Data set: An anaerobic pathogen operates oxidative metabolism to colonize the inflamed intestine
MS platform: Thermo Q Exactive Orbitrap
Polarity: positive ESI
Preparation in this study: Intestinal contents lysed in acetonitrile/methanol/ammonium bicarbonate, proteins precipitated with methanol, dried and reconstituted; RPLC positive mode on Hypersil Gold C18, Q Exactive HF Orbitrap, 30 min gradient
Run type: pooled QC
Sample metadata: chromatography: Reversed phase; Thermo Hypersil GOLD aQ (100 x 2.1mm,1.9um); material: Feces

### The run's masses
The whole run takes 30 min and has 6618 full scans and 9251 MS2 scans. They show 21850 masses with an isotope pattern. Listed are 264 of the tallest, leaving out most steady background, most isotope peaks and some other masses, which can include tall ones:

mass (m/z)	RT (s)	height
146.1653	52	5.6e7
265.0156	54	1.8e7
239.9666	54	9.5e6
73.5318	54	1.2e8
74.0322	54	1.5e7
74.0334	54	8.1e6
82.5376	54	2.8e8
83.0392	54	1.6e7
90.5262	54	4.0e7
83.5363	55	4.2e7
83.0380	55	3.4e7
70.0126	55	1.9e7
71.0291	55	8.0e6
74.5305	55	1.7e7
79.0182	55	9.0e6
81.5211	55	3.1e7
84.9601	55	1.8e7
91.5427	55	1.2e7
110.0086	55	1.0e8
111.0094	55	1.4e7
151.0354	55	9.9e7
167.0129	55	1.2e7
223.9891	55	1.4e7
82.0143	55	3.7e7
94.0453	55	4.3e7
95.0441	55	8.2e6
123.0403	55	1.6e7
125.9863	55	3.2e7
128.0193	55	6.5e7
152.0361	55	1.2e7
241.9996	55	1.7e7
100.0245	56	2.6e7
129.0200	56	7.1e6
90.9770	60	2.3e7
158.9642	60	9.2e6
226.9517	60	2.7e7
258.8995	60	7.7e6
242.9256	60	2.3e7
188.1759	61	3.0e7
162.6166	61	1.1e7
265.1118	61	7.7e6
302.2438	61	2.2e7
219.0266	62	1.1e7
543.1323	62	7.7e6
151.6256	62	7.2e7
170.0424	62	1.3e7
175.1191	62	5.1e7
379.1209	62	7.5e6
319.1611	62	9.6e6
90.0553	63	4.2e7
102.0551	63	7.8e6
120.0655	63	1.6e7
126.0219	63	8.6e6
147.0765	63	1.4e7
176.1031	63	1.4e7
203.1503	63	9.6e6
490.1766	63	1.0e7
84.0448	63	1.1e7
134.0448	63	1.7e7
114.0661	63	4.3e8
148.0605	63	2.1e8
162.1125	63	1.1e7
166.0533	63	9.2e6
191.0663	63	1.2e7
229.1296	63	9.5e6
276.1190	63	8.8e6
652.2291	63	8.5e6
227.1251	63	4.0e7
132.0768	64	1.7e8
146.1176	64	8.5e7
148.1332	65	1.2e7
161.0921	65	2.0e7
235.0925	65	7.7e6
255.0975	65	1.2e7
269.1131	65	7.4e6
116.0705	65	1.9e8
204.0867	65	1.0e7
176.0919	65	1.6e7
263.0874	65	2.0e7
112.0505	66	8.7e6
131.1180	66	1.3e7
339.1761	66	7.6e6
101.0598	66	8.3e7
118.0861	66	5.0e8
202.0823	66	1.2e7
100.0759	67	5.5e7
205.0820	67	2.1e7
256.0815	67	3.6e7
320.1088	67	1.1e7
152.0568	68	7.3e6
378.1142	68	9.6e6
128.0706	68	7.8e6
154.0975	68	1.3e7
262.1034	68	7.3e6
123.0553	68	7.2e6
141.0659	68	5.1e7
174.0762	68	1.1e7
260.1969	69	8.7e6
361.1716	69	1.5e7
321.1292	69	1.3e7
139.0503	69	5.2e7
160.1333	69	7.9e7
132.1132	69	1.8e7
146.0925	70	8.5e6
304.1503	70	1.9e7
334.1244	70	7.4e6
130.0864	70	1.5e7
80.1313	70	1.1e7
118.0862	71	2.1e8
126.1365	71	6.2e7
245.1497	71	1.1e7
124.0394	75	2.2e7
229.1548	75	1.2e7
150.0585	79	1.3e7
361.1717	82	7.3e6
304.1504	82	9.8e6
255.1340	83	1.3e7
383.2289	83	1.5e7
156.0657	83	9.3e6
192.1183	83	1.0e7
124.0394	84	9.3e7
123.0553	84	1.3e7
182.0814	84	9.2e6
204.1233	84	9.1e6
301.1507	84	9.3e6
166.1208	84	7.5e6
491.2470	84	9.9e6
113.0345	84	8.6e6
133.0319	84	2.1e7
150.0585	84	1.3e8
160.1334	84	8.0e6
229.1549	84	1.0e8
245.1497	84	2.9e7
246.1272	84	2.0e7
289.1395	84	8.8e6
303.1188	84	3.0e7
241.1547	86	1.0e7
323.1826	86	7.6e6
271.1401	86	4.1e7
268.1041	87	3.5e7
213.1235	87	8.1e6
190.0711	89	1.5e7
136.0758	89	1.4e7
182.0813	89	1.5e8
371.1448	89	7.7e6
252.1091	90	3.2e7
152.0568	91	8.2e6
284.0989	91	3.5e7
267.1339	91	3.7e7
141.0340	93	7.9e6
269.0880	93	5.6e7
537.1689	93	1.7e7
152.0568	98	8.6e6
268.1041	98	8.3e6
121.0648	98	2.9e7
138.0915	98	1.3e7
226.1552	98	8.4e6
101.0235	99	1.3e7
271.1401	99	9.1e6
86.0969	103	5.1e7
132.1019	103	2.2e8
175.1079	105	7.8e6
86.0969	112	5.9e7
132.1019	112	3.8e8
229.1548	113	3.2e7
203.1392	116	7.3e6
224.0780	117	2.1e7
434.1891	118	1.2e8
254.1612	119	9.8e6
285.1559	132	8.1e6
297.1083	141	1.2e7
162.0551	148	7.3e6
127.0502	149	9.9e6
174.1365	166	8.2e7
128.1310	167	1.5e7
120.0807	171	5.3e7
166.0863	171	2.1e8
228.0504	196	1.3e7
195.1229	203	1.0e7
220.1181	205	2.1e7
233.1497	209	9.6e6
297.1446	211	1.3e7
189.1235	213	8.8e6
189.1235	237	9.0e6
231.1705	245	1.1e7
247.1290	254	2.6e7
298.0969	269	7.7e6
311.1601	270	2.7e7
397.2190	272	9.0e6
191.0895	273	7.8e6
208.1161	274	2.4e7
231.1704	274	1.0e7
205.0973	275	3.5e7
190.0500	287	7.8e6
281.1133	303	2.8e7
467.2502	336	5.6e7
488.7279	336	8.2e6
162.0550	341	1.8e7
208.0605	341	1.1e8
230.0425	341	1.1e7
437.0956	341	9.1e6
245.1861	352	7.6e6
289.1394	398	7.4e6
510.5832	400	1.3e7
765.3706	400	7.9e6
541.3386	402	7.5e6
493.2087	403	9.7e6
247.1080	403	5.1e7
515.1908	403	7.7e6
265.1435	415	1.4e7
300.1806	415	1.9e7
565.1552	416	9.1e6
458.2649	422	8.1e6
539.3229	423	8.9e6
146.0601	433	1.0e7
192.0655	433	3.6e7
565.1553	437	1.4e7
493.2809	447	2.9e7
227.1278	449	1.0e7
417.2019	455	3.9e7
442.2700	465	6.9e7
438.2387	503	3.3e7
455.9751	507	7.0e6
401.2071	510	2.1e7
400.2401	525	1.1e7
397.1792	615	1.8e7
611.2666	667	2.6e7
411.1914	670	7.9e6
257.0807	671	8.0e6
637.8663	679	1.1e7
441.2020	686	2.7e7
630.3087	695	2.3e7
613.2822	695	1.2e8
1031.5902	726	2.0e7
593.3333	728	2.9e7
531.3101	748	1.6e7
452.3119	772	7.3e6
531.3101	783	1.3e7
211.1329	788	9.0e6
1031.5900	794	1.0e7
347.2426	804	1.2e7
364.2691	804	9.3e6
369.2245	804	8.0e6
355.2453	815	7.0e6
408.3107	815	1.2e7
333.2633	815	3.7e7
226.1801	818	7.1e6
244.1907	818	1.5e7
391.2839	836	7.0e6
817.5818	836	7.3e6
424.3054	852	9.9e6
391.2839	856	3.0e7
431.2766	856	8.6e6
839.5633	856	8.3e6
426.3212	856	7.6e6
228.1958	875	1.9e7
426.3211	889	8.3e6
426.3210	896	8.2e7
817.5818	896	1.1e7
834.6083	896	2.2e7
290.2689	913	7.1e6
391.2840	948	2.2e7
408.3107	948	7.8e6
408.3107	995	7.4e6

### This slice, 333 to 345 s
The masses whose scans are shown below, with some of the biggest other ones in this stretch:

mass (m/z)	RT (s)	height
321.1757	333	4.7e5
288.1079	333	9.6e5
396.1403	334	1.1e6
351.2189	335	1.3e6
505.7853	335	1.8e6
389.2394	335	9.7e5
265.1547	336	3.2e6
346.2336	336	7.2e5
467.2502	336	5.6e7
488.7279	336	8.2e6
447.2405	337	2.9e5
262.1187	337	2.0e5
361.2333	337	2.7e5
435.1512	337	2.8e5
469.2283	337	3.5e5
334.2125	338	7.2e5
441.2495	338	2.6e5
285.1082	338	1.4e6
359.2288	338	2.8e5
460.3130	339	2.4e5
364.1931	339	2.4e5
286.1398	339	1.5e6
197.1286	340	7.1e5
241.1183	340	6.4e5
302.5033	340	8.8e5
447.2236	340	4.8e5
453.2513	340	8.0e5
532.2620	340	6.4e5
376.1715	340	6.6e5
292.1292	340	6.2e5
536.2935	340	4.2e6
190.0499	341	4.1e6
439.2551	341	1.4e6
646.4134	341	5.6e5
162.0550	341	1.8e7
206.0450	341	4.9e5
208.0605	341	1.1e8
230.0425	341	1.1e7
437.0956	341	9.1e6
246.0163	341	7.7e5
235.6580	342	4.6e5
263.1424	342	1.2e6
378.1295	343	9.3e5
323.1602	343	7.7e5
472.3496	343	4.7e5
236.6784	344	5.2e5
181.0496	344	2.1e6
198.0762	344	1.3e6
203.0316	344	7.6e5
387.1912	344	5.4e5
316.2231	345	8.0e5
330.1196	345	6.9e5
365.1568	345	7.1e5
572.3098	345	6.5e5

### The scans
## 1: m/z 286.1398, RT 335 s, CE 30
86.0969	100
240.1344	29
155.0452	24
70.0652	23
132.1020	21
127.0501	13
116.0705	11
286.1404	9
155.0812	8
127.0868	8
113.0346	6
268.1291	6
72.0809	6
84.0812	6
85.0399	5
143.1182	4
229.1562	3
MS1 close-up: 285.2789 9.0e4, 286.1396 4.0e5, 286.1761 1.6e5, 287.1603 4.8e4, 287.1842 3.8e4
Likely formula C12H19N3O5 ([M+H]+, ion C12H20N3O5+). (p = 0.88).
Peak formulas, by exact mass: 70.0652 C4H8N+; 72.0809 C4H10N+; 84.0812 C5H10N+; 85.0399 C3H5N2O+; 86.0969 C5H12N+; 113.0346 C4H5N2O2+ loss of C8H15NO3; 116.0705 C5H10NO2+ loss of C7H10N2O3; 127.0501 C5H7N2O2+ loss of C7H13NO3; 127.0868 C6H11N2O+ loss of C6H9NO4; 132.1020 C6H14NO2+ loss of C6H6N2O3; 155.0452 C6H7N2O3+ loss of C6H13NO2; 155.0812 C7H11N2O2+ loss of C5H9NO3; 240.1344 C11H18N3O3+ loss of CH2O2; 268.1291 C12H18N3O4+ loss of H2O; 286.1404 C12H20N3O5+ precursor
Possible structures for C12H19N3O5 [M+H]+ (probability): CC(C)CC(NC(=O)CCC1NC(=O)NC1=O)C(=O)O (0.25); something else (0.75)

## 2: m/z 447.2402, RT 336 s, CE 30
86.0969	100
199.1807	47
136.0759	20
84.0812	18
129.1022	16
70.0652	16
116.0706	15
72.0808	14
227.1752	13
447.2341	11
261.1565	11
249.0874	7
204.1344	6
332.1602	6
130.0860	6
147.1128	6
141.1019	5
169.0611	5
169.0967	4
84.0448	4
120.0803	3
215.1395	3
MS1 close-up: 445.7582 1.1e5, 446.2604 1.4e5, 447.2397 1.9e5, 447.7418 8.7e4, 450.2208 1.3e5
By mass alone: 147.1128 C6H15N2O2+, 141.1019 C7H13N2O+, 136.0759 C8H10NO+, 130.0860 C6H12NO2+, 129.1022 C6H13N2O+, 116.0706 C5H10NO2+, 86.0969 C5H12N+, 84.0812 C5H10N+, 72.0808 C4H10N+, 70.0652 C4H8N+.

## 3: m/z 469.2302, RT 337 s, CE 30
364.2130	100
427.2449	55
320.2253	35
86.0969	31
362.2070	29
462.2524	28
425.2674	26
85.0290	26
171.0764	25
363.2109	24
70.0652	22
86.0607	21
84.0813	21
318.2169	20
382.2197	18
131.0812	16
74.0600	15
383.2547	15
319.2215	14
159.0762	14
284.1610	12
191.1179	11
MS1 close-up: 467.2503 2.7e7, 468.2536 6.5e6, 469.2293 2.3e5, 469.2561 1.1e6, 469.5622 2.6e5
By mass alone: 171.0764 C7H11N2O3+, 159.0762 C6H11N2O3+, 131.0812 C5H11N2O2+, 86.0969 C5H12N+, 85.0290 C4H5O2+, 84.0813 C5H10N+, 74.0600 C3H8NO+, 70.0652 C4H8N+. The spectrum may be mixed.

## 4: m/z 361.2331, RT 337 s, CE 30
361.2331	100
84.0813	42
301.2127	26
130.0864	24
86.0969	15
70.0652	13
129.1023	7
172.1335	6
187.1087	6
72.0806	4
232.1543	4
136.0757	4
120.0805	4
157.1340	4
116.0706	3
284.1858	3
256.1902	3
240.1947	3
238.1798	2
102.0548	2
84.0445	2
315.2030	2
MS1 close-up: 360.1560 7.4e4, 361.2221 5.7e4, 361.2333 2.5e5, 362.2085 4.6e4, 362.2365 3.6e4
Likely formula C17H32N2O6 ([M+H]+, ion C17H33N2O6+). (p = 0.76).
Peak formulas, by exact mass: 70.0652 C4H8N+; 72.0806 C4H10N+; 84.0445 C4H6NO+; 84.0813 C5H10N+; 86.0969 C5H12N+; 102.0548 C4H8NO2+; 116.0706 C5H10NO2+; 120.0805 C8H10N+; 129.1023 C6H13N2O+; 130.0864 C6H12NO2+; 136.0757 C8H10NO+; 157.1340 C8H17N2O+; 172.1335 C9H18NO2+ loss of C8H15NO4; 187.1087 C8H15N2O3+ loss of C9H18O3; 232.1543 C11H22NO4+ loss of C6H11NO2; 238.1798 C14H24NO2+ loss of C3H9NO4; 256.1902 C14H26NO3+ loss of C3H7NO3; 284.1858 C15H26NO4+ loss of C2H7NO2; 301.2127 C15H29N2O4+ loss of C2H4O2; 361.2331 C17H33N2O6+ precursor

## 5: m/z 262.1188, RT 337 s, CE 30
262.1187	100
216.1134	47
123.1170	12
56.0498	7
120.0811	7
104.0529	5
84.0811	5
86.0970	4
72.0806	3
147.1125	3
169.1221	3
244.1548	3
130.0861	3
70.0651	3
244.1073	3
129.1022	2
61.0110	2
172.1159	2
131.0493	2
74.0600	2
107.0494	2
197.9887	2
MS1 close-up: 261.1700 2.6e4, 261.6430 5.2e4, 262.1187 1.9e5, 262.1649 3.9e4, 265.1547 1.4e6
Ion formula probably C13H16N3O3+. (p = 0.51).
Peak formulas, by exact mass: 56.0498 C3H6N+; 70.0651 C4H8N+ loss of C9H8N2O3; 72.0806 C4H10N+ loss of C9H6N2O3; 84.0811 C5H10N+ loss of C8H6N2O3; 86.0970 C5H12N+ loss of C8H4N2O3; 120.0811 C8H10N+ loss of C5H6N2O3; 130.0861 C6H12NO2+ loss of C7H4N2O; 216.1134 C12H14N3O+ loss of CH2O2; 244.1073 C13H14N3O2+ loss of H2O; 262.1187 C13H16N3O3+ precursor

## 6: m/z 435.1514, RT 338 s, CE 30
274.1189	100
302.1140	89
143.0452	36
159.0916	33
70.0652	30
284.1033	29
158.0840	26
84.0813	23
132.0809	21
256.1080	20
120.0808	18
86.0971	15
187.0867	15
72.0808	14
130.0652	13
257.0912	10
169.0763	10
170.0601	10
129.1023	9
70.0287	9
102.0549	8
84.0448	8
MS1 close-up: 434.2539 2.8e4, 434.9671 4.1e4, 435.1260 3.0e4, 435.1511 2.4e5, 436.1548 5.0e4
[M+H]+ of C19H22N4O8; a weak lead is NC(CC(=O)O)C(=O)NC(Cc1c[nH]c2ccccc12)C(=O)NC(CC(=O)O)C(=O)O or something close to it. (p = 0.61). Likely class: Polypeptides.
Peak formulas, by exact mass: 70.0287 C3H4NO+; 70.0652 C4H8N+; 72.0808 C4H10N+; 84.0448 C4H6NO+; 84.0813 C5H10N+; 86.0971 C5H12N+; 102.0549 C4H8NO2+; 120.0808 C8H10N+; 129.1023 C6H13N2O+; 130.0652 C9H8N+; 132.0809 C9H10N+; 143.0452 C5H7N2O3+; 158.0840 C10H10N2+•; 159.0916 C10H11N2+; 169.0763 C11H9N2+; 170.0601 C11H8NO+; 187.0867 C11H11N2O+; 256.1080 C14H14N3O2+ loss of C5H9NO6; 274.1189 C14H16N3O3+ loss of C5H7NO5; 284.1033 C15H14N3O3+ loss of C4H9NO5; 302.1140 C15H16N3O4+ loss of C4H7NO4

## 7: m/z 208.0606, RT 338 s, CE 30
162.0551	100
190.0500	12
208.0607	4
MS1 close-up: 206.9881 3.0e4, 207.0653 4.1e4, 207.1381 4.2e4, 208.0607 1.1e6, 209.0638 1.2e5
Likely formula C10H9NO4 ([M+H]+, ion C10H10NO4+). (p = 0.97).
Peak formulas, by exact mass: 162.0551 C9H8NO2+ loss of CH2O2; 190.0500 C10H8NO3+ loss of H2O; 208.0607 C10H10NO4+ precursor
Possible structures for C10H9NO4 [M+H]+ (probability): 2-(6-hydroxy-2-oxo-1,3-dihydroindol-3-yl)acetic acid, O=C(O)CC1C(=O)Nc2cc(O)ccc21 (0.10); 2-(5-hydroxy-2-oxo-1,3-dihydroindol-3-yl)acetic acid, O=C(O)CC1C(=O)Nc2ccc(O)cc21 (in silico) (0.04); something else (0.86)

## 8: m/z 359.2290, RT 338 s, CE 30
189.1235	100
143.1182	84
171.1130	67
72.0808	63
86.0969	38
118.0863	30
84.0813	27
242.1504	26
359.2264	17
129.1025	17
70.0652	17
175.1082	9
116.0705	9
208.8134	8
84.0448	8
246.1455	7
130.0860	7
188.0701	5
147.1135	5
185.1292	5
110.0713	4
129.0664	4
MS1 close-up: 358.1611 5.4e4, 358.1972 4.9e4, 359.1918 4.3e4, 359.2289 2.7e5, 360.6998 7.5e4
Likely formula C16H30N4O5 ([M+H]+, ion C16H31N4O5+). (p = 0.96).
Peak formulas, by exact mass: 70.0652 C4H8N+; 72.0808 C4H10N+; 84.0448 C4H6NO+; 84.0813 C5H10N+; 86.0969 C5H12N+; 110.0713 C5H8N3+; 116.0705 C5H10NO2+; 118.0863 C5H12NO2+; 129.0664 C5H9N2O2+; 129.1025 C6H13N2O+; 130.0860 C6H12NO2+; 143.1182 C7H15N2O+; 147.1135 C6H15N2O2+; 171.1130 C8H15N2O2+ loss of C8H16N2O3; 175.1082 C7H15N2O3+ loss of C9H16N2O2; 185.1292 C9H17N2O2+ loss of C7H14N2O3; 188.0701 C11H10NO2+; 189.1235 C8H17N2O3+ loss of C8H14N2O2; 242.1504 C11H20N3O3+ loss of C5H11NO2; 246.1455 C10H20N3O4+ loss of C6H11NO; 359.2264 C16H31N4O5+ precursor

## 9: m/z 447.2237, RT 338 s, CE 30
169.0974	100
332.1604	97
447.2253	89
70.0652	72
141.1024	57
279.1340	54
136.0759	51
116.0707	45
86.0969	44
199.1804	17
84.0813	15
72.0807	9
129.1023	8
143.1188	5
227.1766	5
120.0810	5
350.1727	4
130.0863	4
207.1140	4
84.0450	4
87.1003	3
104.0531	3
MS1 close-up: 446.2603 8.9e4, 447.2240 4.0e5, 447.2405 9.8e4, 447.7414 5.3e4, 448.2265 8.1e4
Likely formula C22H30N4O6 ([M+H]+, ion C22H31N4O6+). (p = 0.84).
Peak formulas, by exact mass: 70.0652 C4H8N+; 72.0807 C4H10N+; 84.0813 C5H10N+; 86.0969 C5H12N+; 116.0707 C5H10NO2+; 120.0810 C8H10N+; 129.1023 C6H13N2O+; 130.0863 C6H12NO2+; 136.0759 C8H10NO+; 141.1024 C7H13N2O+; 143.1188 C7H15N2O+; 169.0974 C8H13N2O2+; 199.1804 C11H23N2O+; 279.1340 C14H19N2O4+ loss of C8H12N2O2; 332.1604 C17H22N3O4+ loss of C5H9NO2; 447.2253 C22H31N4O6+ precursor
Possible structures for C22H30N4O6 [M+H]+ (probability): CC(NC(=O)C1CCCN1)C(=O)NC(Cc1ccc(O)cc1)C(=O)N1CCCC1C(=O)O (in silico) (0.08); CC(N)C(=O)N1CCCC1C(=O)NC(Cc1ccc(O)cc1)C(=O)N1CCCC1C(=O)O (in silico) (0.07); something else (0.85)

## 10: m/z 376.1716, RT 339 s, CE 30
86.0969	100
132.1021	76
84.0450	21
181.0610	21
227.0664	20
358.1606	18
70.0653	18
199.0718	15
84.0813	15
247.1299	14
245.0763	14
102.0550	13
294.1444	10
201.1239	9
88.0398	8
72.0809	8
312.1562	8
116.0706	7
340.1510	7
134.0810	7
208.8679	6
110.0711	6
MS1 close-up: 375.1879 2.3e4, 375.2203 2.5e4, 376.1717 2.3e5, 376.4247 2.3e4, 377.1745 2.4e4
[M+H]+ of C15H25N3O8; a weak lead is Glu-Asp-Ile, CCC(C)C(NC(=O)C(CC(=O)O)NC(=O)C(N)CCC(=O)O)C(=O)O or something close to it. (p = 0.51). Likely class: Polypeptides.
Peak formulas, by exact mass: 70.0653 C4H8N+; 72.0809 C4H10N+; 84.0450 C4H6NO+; 84.0813 C5H10N+; 86.0969 C5H12N+; 88.0398 C3H6NO2+; 102.0550 C4H8NO2+; 110.0711 C5H8N3+; 116.0706 C5H10NO2+; 132.1021 C6H14NO2+; 134.0810 C5H12NO3+; 181.0610 C8H9N2O3+ loss of C7H17NO5; 199.0718 C8H11N2O4+ loss of C7H15NO4; 201.1239 C9H17N2O3+ loss of C6H9NO5; 227.0664 C9H11N2O5+ loss of C6H15NO3; 245.0763 C9H13N2O6+ loss of C6H13NO2; 247.1299 C10H19N2O5+ loss of C5H7NO3; 294.1444 C14H20N3O4+; 312.1562 C14H22N3O5+ loss of CH2O2 + H2O; 340.1510 C15H22N3O6+ loss of 2 H2O; 358.1606 C15H24N3O7+ loss of H2O
Possible structures for C15H25N3O8 [M+H]+ (probability): Glu-Asp-Ile, CCC(C)C(NC(=O)C(CC(=O)O)NC(=O)C(N)CCC(=O)O)C(=O)O (0.27); Glu-Asp-Leu, CC(C)CC(NC(=O)C(CC(=O)O)NC(=O)C(N)CCC(=O)O)C(=O)O (0.08); something else (0.65)

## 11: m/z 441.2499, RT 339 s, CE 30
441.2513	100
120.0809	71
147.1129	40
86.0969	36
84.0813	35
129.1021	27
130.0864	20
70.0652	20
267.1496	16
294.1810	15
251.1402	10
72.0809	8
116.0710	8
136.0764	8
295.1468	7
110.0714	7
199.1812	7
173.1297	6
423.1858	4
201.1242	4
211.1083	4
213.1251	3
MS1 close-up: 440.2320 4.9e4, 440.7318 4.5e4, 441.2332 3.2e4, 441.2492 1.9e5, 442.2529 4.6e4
[M+H]+ of C24H32N4O4; probably phenylalanylphenylalanyllysine, NCCCCC(NC(=O)C(Cc1ccccc1)NC(=O)C(N)Cc1ccccc1)C(=O)O or a near isomer. (p = 0.75).
Peak formulas, by exact mass: 70.0652 C4H8N+; 72.0809 C4H10N+; 84.0813 C5H10N+; 86.0969 C5H12N+; 110.0714 C5H8N3+; 116.0710 C5H10NO2+; 120.0809 C8H10N+; 129.1021 C6H13N2O+; 130.0864 C6H12NO2+; 136.0764 C8H10NO+; 147.1129 C6H15N2O2+; 199.1812 C11H23N2O+; 201.1242 C9H17N2O3+; 211.1083 C10H15N2O3+; 251.1402 C13H19N2O3+ loss of C11H14N2O; 267.1496 C17H19N2O+ loss of C7H14N2O3; 294.1810 C15H24N3O3+ loss of C9H9NO; 441.2513 C24H33N4O4+ precursor

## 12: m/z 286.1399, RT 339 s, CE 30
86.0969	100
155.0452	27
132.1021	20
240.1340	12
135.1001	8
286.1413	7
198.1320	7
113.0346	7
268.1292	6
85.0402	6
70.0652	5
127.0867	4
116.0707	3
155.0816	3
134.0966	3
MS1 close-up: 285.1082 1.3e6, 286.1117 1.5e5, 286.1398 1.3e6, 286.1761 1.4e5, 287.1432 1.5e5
Likely formula C12H19N3O5 ([M+H]+, ion C12H20N3O5+). (p = 0.91).
Peak formulas, by exact mass: 70.0652 C4H8N+; 85.0402 C3H5N2O+; 86.0969 C5H12N+; 113.0346 C4H5N2O2+ loss of C8H15NO3; 132.1021 C6H14NO2+ loss of C6H6N2O3; 155.0452 C6H7N2O3+ loss of C6H13NO2; 240.1340 C11H18N3O3+ loss of CH2O2; 268.1292 C12H18N3O4+ loss of H2O; 286.1413 C12H20N3O5+ precursor
Possible structures for C12H19N3O5 [M+H]+ (probability): CC(C)CC(NC(=O)CCC1NC(=O)NC1=O)C(=O)O (0.26); something else (0.74)

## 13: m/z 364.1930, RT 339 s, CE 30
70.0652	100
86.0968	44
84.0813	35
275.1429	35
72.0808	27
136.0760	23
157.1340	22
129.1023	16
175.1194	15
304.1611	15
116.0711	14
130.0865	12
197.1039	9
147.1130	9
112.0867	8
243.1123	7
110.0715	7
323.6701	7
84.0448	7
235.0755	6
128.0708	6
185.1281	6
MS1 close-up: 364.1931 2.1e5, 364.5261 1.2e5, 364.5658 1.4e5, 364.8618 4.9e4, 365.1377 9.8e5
By mass alone: 157.1340 C8H17N2O+, 147.1130 C6H15N2O2+, 136.0760 C8H10NO+, 130.0865 C6H12NO2+, 129.1023 C6H13N2O+, 128.0708 C6H10NO2+, 116.0711 C5H10NO2+, 112.0867 C5H10N3+, 110.0715 C5H8N3+, 86.0968 C5H12N+, 84.0813 C5H10N+, 84.0448 C4H6NO+, 72.0808 C4H10N+, 70.0652 C4H8N+. The spectrum may be mixed.

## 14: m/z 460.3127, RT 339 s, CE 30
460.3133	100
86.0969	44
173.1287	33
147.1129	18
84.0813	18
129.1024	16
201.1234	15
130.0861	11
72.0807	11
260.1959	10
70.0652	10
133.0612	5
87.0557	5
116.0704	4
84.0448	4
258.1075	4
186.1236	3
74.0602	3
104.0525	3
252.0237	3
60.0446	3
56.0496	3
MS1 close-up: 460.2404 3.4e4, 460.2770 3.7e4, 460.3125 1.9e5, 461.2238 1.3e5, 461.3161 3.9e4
Likely formula C21H41N5O6 ([M+H]+, ion C21H42N5O6+). (p = 0.97). Likely class: Polypeptides.
Peak formulas, by exact mass: 56.0496 C3H6N+; 60.0446 C2H6NO+; 70.0652 C4H8N+; 72.0807 C4H10N+; 74.0602 C3H8NO+; 84.0448 C4H6NO+; 84.0813 C5H10N+; 86.0969 C5H12N+; 87.0557 C3H7N2O+; 116.0704 C5H10NO2+; 129.1024 C6H13N2O+; 130.0861 C6H12NO2+; 133.0612 C4H9N2O3+; 147.1129 C6H15N2O2+; 173.1287 C8H17N2O2+; 186.1236 C8H16N3O2+; 201.1234 C9H17N2O3+; 460.3133 C21H42N5O6+ precursor

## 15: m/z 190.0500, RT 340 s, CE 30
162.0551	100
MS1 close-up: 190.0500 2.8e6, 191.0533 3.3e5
Appears at about the same time as scan 7, and the two masses fit one molecule, C10H9NO4, as [M+H]+ there and [M+H-H2O]+ here. That would make the ion C10H8NO3+.
Peak formulas, by exact mass: 162.0551 C9H8NO2+ loss of CO
Possible structures for C10H7NO3 [M+H]+ (probability): Kynurenic acid, O=C(O)c1cc(=O)c2ccccc2[nH]1 (0.36); 8-hydroxy-2-quinolinecarboxylic acid, O=C(O)c1ccc2cccc(O)c2n1 (0.09); something else (0.55)

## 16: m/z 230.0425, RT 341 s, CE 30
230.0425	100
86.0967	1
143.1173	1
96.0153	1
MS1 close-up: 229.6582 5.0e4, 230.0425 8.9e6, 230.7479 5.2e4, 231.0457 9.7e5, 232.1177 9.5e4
Appears at about the same time as scan 7, and together they fit one molecule, C10H9NO4, as [M+H]+ there and [M+Na]+ here. That would make the ion C10H9NNaO4+.

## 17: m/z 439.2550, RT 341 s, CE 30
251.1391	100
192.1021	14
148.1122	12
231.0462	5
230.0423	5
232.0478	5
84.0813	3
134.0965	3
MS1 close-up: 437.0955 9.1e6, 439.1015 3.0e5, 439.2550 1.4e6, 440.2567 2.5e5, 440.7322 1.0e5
By mass alone: 148.1122 C10H14N+. Formula candidates: C21H35N4O6+ 0.37.

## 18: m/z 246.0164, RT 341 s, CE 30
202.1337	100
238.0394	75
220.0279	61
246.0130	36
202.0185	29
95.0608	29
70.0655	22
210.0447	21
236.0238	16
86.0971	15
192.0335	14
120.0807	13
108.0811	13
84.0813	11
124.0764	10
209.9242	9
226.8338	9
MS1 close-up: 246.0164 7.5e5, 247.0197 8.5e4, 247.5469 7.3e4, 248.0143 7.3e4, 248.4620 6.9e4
Elutes with scan 7, and together they fit one molecule, C10H9NO4, as [M+H]+ there and [M+K]+ here. That would make the ion C10H9KNO4+.

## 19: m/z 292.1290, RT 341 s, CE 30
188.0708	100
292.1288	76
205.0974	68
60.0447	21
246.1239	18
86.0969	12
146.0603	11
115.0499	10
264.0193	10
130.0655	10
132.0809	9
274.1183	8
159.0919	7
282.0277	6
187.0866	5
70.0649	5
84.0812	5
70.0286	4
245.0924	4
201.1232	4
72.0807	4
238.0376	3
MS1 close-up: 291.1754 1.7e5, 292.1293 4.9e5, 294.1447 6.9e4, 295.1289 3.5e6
[M+H]+ of C14H17N3O4; probably NC(CO)C(=O)NC(Cc1c[nH]c2ccccc12)C(=O)O or a near isomer. (p = 0.73). Likely class: Carboxylic acids and derivatives.
Peak formulas, by exact mass: 60.0447 C2H6NO+; 70.0286 C3H4NO+; 70.0649 C4H8N+; 84.0812 C5H10N+; 86.0969 C5H12N+; 115.0499 C4H7N2O2+ loss of C10H11NO2; 130.0655 C9H8N+ loss of C5H10N2O4; 132.0809 C9H10N+ loss of C5H8N2O4; 146.0603 C9H8NO+ loss of C5H10N2O3; 159.0919 C10H11N2+ loss of C4H7NO4; 187.0866 C11H11N2O+ loss of C3H7NO3; 188.0708 C11H10NO2+ loss of C3H8N2O2; 205.0974 C11H13N2O2+ loss of C3H5NO2; 246.1239 C13H16N3O2+ loss of CH2O2; 274.1183 C14H16N3O3+ loss of H2O; 292.1288 C14H18N3O4+ precursor

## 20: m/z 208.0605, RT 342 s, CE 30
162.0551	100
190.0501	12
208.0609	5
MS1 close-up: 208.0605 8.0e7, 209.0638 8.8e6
Likely formula C10H9NO4 ([M+H]+, ion C10H10NO4+). (p = 0.97).
Peak formulas, by exact mass: 162.0551 C9H8NO2+ loss of CH2O2; 190.0501 C10H8NO3+ loss of H2O; 208.0609 C10H10NO4+ precursor
Possible structures for C10H9NO4 [M+H]+ (probability): 2-(6-hydroxy-2-oxo-1,3-dihydroindol-3-yl)acetic acid, O=C(O)CC1C(=O)Nc2cc(O)ccc21 (0.10); 2-(5-hydroxy-2-oxo-1,3-dihydroindol-3-yl)acetic acid, O=C(O)CC1C(=O)Nc2ccc(O)cc21 (in silico) (0.04); something else (0.86)

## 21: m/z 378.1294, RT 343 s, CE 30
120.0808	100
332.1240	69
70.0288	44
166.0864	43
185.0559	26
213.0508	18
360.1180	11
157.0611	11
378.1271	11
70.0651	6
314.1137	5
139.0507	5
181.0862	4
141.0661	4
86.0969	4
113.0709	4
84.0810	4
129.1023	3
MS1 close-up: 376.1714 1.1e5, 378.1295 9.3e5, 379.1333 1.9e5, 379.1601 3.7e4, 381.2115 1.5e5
[M+H-H2O]+ of C17H21N3O8; a weak lead is Asp-Asp-Phe, NC(CC(=O)O)C(=O)NC(CC(=O)O)C(=O)NC(Cc1ccccc1)C(=O)O or something close to it. (p = 0.51).
Peak formulas, by exact mass: 70.0288 C3H4NO+; 70.0651 C4H8N+; 120.0808 C8H10N+; 139.0507 C6H7N2O2+; 141.0661 C6H9N2O2+; 157.0611 C6H9N2O3+; 166.0864 C9H12NO2+; 181.0862 C10H13O3+ loss of C7H7N3O4; 185.0559 C7H9N2O4+ loss of C10H11NO3; 213.0508 C8H9N2O5+ loss of C9H11NO2; 314.1137 C16H16N3O4+ loss of CH2O2 + H2O; 332.1240 C16H18N3O5+ loss of CH2O2; 378.1271 C17H20N3O7+ precursor
Possible structures for C17H21N3O8 [M+H-H2O]+ (probability): Asp-Asp-Phe, NC(CC(=O)O)C(=O)NC(CC(=O)O)C(=O)NC(Cc1ccccc1)C(=O)O (0.33); something else (0.67)

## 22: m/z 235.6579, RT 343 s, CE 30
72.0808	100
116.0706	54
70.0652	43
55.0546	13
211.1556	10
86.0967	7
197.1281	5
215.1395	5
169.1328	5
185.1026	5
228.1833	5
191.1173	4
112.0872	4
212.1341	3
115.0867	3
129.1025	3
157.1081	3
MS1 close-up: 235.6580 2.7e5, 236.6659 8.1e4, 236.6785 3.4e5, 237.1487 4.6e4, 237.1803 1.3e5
Not annotated.

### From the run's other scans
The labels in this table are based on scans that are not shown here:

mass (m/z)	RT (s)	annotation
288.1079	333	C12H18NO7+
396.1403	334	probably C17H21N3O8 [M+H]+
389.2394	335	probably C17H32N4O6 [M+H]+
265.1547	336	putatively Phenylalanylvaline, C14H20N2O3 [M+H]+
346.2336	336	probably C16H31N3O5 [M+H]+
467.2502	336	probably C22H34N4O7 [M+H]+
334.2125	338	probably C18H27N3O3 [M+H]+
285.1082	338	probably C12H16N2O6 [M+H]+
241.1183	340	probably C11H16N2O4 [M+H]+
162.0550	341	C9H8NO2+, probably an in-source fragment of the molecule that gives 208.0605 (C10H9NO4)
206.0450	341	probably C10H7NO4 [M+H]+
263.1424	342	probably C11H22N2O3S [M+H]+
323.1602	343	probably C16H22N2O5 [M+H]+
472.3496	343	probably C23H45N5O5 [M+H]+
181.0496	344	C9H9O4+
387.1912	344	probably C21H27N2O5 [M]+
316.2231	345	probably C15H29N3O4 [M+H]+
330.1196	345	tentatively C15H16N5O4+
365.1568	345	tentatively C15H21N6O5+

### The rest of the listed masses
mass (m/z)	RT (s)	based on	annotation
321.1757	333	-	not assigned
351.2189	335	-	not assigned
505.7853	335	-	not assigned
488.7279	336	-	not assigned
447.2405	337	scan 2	not assigned
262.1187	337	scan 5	tentatively C13H16N3O3+
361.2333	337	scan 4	probably C17H32N2O6 [M+H]+
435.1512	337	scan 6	tentatively NC(CC(=O)O)C(=O)NC(Cc1c[nH]c2ccccc12)C(=O)NC(CC(=O)O)C(=O)O or an isomer, C19H22N4O8 [M+H]+
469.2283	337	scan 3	not assigned
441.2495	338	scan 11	likely phenylalanylphenylalanyllysine or an isomer, C24H32N4O4 [M+H]+
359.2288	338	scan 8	probably C16H30N4O5 [M+H]+
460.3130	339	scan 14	probably C21H41N5O6 [M+H]+
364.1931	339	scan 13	not assigned
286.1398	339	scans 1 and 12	probably C12H19N3O5 [M+H]+
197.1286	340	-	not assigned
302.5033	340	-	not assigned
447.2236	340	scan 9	probably C22H30N4O6 [M+H]+
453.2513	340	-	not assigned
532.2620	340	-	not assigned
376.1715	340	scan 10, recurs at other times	tentatively Glu-Asp-Ile or an isomer, C15H25N3O8 [M+H]+ (perhaps background, or a peak's tail)
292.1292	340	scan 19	likely NC(CO)C(=O)NC(Cc1c[nH]c2ccccc12)C(=O)O or an isomer, C14H17N3O4 [M+H]+
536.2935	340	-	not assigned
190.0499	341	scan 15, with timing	probably [M+H-H2O]+ of the molecule that gives 208.0605 (C10H9NO4)
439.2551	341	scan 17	not assigned
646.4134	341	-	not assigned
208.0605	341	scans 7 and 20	probably C10H9NO4 [M+H]+
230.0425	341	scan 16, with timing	probably [M+Na]+ of the molecule that gives 208.0605 (C10H9NO4)
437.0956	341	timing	probably [2M+Na]+ of the molecule that gives 208.0605 (C10H9NO4)
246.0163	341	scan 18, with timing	probably [M+K]+ of the molecule that gives 208.0605 (C10H9NO4)
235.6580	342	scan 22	not assigned
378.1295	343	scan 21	tentatively Asp-Asp-Phe or an isomer, C17H21N3O8 [M+H-H2O]+
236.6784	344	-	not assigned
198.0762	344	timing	probably [M+NH4]+ of the molecule that gives 181.0496 (C9H8O4)
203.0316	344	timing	probably [M+Na]+ of the molecule that gives 181.0496 (C9H8O4)
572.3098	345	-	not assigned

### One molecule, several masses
- At 341 s, 6 masses probably come from one molecule, C10H9NO4: 208.0605 [M+H]+, 230.0425 [M+Na]+, 246.0163 [M+K]+, 190.0499 [M+H-H2O]+, 437.0956 [2M+Na]+ and 162.0550 fragment.
- At 344 s, 3 masses probably come from one molecule, C9H8O4: 181.0496 [M+H]+, 203.0316 [M+Na]+ and 198.0762 [M+NH4]+.